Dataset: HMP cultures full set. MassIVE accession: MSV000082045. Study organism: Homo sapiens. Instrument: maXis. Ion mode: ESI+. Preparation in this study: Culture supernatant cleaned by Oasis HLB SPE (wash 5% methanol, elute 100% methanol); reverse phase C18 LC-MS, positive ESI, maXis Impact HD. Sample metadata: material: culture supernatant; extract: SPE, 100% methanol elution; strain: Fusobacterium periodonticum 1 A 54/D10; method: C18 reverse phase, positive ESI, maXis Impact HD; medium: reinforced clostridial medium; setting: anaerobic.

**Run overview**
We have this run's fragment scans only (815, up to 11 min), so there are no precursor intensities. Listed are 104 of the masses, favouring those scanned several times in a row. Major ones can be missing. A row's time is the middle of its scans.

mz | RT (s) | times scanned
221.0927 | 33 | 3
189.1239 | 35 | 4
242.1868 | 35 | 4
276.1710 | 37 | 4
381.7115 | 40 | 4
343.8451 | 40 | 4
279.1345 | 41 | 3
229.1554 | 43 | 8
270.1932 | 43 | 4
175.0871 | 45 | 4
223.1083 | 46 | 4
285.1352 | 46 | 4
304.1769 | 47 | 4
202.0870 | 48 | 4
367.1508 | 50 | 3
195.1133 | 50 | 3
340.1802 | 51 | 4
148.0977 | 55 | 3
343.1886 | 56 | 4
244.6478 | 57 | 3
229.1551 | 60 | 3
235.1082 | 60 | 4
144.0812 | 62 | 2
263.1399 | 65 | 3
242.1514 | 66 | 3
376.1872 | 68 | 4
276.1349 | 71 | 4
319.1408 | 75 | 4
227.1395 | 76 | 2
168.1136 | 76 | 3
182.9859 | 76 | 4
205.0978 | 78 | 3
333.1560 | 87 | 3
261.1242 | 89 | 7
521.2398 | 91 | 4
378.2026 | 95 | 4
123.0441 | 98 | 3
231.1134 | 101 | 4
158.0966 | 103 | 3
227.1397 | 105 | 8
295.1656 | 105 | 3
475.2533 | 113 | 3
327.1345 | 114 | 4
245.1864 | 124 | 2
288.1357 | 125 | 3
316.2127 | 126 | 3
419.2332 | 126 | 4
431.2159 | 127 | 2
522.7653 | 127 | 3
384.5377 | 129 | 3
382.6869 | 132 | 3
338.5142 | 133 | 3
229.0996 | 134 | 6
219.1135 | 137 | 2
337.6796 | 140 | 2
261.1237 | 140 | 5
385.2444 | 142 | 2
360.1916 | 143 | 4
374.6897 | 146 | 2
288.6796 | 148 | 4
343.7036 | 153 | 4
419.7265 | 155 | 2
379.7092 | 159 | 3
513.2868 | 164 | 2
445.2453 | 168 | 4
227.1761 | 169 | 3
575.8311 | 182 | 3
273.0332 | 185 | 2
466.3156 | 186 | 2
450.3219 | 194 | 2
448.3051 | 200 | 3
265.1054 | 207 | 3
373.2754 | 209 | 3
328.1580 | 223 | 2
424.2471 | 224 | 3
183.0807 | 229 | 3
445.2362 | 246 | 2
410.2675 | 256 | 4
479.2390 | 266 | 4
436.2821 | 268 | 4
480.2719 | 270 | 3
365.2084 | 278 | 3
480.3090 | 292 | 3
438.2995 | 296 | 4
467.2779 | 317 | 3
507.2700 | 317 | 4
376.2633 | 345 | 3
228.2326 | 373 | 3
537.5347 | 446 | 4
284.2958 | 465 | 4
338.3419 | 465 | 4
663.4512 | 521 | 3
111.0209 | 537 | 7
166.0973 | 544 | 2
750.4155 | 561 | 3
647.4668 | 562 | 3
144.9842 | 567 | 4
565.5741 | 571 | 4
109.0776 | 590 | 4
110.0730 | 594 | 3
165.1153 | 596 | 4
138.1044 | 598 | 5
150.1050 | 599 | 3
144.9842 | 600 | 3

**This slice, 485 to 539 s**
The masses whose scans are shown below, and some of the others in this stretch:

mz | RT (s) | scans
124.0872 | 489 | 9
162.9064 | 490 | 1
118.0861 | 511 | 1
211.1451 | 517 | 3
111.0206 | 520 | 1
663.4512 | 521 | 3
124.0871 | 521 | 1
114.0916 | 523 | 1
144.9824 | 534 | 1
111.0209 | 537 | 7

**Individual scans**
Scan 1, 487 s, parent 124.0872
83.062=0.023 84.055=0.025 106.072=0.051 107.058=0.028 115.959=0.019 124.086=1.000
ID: Tentative composition C6H10N3+.

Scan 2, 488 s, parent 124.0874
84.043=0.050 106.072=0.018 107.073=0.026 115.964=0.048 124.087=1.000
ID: Tentative composition C6H10N3+.

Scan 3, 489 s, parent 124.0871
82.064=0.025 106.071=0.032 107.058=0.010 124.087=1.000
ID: The ion is C6H10N3+. This scan alone may not settle the call.

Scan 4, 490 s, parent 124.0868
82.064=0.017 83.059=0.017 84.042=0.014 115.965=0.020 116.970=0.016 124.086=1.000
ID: The ion is C6H10N3+.

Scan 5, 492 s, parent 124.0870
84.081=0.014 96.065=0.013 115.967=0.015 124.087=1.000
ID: Likely formula C6H9N3 ([M+H]+, ion C6H10N3+).

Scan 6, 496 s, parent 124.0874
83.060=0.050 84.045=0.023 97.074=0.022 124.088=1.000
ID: The ion is C6H10N3+. Class: Diazines.
Peak assignments:
- 83.060 = C4H7N2+ loss of C2H3N
- 124.088 = precursor

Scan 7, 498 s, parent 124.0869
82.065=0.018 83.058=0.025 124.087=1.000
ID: The ion is C6H10N3+. This scan alone may not settle the call.

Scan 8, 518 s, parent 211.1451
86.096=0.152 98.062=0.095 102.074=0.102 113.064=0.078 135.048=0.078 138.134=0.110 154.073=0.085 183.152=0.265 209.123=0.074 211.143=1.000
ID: The ion is C11H19N2O2+. This scan alone may not settle the call.

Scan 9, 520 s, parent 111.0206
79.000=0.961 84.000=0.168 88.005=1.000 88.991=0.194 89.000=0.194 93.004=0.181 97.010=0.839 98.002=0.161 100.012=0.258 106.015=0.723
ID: Tentative composition C2H8O3P+. This scan alone may not settle the call. Much of the strong signal is not assigned to this ion.

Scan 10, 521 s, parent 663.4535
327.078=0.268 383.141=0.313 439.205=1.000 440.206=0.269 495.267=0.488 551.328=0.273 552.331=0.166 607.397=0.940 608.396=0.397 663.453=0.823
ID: Likely Tris(2,4-di-tert-butylphenyl)phosphate, CC(C)(C)c1ccc(OP(=O)(Oc2ccc(C(C)(C)C)cc2C(C)(C)C)Oc2ccc(C(C)(C)C)cc2C(C)(C)C)c(C(C)(C)C)c1 (C42H63O4P, [M+H]+). Class: Organic phosphoric acids and derivatives.
Structure candidates for C42H63O4P [M+H]+, most likely first:
- 0.79 Tris(2,4-di-tert-butylphenyl)phosphate, CC(C)(C)c1ccc(OP(=O)(Oc2ccc(C(C)(C)C)cc2C(C)(C)C)Oc2ccc(C(C)(C)C)cc2C(C)(C)C)c(C(C)(C)C)c1
- 0.21 none of these
Peak assignments:
- 383.141 = C22H24O4P+
- 439.205 = C26H32O4P+
- 495.267 = C30H40O4P+ loss of C12H24
- 551.328 = C34H48O4P+ loss of C8H16
- 608.396 = C38H57O4P+•
- 663.453 = precursor

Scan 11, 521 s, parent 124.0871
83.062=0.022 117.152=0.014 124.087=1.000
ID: The ion is C6H10N3+. This scan alone may not settle the call.

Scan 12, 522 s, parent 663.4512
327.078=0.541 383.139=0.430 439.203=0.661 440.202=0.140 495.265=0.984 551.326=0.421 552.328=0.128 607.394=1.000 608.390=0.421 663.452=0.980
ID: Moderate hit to Tris(2,4-di-tert-butylphenyl)phosphate, c1(C(C)(C)C)ccc(OP(=O)(Oc2ccc(C(C)(C)C)cc2C(C)(C)C)Oc2ccc(C(C)(C)C)cc2C(C)(C)C)c(C(C)(C)C)c1; C42H63O4P as [M+H]+. The formula is firmer than the structure. Belongs to Organic acids and derivatives / Organic phosphoric acids and derivatives.
Peak assignments:
- 383.139 = C22H24O4P+
- 439.203 = C26H32O4P+
- 495.265 = C30H40O4P+ loss of C12H24
- 551.326 = C34H48O4P+ loss of C8H16
- 607.394 = C38H56O4P+ loss of C4H8
- 663.452 = precursor

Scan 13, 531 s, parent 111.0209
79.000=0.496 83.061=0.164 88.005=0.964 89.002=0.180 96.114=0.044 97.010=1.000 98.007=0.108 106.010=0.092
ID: Tentative composition C2H8O3P+. This scan alone may not settle the call. Much of the strong signal is not assigned to this ion.

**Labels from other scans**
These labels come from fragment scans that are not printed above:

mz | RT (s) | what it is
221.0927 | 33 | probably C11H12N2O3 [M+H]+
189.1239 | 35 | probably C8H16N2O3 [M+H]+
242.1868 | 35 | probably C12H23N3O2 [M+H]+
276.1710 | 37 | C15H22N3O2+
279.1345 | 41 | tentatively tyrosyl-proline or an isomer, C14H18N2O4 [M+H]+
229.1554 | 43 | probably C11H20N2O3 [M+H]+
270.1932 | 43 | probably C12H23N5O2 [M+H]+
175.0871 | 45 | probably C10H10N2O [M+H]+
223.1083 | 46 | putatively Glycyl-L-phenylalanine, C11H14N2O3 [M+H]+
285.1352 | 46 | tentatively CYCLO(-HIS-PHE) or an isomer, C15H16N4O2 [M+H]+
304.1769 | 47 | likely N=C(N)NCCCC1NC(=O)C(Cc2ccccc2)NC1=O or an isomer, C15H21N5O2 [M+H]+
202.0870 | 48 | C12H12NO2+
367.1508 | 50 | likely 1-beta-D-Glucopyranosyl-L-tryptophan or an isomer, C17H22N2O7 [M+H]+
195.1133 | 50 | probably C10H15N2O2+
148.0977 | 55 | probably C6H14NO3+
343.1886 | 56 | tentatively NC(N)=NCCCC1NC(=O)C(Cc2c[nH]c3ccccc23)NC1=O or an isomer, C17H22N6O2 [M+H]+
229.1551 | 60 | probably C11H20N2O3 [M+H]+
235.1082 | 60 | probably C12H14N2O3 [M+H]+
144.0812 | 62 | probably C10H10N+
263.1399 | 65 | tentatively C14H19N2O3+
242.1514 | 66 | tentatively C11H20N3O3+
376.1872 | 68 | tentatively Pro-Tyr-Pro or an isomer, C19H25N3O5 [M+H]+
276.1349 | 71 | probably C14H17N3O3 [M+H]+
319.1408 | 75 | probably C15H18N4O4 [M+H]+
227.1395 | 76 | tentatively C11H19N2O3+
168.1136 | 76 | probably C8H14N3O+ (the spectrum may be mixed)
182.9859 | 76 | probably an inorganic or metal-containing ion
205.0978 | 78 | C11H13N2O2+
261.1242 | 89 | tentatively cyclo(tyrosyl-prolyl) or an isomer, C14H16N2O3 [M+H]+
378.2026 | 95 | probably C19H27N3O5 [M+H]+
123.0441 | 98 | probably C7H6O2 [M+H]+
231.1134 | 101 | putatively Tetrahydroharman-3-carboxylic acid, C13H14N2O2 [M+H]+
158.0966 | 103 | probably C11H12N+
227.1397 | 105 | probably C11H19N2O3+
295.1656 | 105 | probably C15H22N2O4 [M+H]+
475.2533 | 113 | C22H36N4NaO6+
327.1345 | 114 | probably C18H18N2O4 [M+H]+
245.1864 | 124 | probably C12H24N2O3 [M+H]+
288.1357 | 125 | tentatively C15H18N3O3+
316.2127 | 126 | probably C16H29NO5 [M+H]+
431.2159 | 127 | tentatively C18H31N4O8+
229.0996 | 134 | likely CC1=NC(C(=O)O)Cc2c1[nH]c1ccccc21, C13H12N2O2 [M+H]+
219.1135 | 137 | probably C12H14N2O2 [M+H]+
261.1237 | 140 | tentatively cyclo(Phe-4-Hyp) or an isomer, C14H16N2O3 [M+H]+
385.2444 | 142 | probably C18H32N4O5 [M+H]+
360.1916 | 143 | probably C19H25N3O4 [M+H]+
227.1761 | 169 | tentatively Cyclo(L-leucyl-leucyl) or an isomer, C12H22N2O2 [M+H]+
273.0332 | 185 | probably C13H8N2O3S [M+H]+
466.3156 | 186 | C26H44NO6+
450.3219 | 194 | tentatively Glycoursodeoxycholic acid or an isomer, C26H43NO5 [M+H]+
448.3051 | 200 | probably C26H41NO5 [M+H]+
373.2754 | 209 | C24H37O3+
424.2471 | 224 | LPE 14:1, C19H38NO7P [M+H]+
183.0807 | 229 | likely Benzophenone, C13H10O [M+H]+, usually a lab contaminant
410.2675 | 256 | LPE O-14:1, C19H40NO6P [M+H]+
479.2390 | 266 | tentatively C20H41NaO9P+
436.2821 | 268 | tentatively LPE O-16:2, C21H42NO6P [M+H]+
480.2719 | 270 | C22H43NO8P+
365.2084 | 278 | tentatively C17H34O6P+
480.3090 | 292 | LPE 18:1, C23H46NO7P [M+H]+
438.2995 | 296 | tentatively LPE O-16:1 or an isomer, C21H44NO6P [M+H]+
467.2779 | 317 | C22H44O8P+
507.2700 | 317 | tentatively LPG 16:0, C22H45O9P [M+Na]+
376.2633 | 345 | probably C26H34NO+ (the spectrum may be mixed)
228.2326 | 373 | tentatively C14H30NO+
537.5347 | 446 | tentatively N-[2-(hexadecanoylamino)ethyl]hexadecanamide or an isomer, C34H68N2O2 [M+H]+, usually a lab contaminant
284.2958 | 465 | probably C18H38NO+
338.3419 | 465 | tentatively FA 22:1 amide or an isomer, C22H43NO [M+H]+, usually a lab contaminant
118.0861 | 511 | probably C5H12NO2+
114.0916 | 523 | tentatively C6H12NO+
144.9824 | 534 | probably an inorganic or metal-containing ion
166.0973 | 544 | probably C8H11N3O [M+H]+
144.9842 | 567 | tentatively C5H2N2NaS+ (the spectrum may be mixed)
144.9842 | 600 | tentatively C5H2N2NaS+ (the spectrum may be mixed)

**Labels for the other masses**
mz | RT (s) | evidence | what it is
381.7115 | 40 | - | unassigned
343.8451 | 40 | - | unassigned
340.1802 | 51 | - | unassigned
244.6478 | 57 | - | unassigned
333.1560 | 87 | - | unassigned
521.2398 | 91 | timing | probably [2M+H]+ of the molecule that gives 261.1242 (tentatively cyclo(tyrosyl-prolyl) or an isomer)
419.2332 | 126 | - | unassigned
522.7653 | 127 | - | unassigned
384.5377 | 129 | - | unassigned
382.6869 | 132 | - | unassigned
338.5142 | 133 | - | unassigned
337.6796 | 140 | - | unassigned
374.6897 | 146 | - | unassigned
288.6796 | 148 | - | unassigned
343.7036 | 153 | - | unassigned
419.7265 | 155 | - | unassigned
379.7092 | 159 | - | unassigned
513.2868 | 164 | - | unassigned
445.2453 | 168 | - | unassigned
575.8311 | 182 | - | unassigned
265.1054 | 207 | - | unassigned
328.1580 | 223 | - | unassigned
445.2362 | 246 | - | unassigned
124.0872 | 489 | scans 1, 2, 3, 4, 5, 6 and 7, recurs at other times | probably C6H9N3 [M+H]+ (perhaps background, or a peak's tail)
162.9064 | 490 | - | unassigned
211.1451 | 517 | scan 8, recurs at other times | probably C11H19N2O2+ (perhaps background, or a peak's tail)
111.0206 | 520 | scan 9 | tentatively C2H8O3P+ (the spectrum may be mixed)
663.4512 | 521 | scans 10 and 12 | likely Tris(2,4-di-tert-butylphenyl)phosphate, C42H63O4P [M+H]+, usually a lab contaminant
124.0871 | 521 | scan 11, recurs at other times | probably C6H10N3+ (perhaps background, or a peak's tail)
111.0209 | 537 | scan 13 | tentatively C2H8O3P+ (the spectrum may be mixed)
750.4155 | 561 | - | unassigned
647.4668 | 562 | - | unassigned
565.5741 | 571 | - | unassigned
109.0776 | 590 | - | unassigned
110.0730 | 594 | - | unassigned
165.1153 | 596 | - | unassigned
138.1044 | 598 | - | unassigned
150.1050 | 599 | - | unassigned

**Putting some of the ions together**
- At 89 s, 2 masses probably come from one molecule, tentatively cyclo(tyrosyl-prolyl) or an isomer (C14H16N2O3): 261.1242 [M+H]+ and 521.2398 [2M+H]+.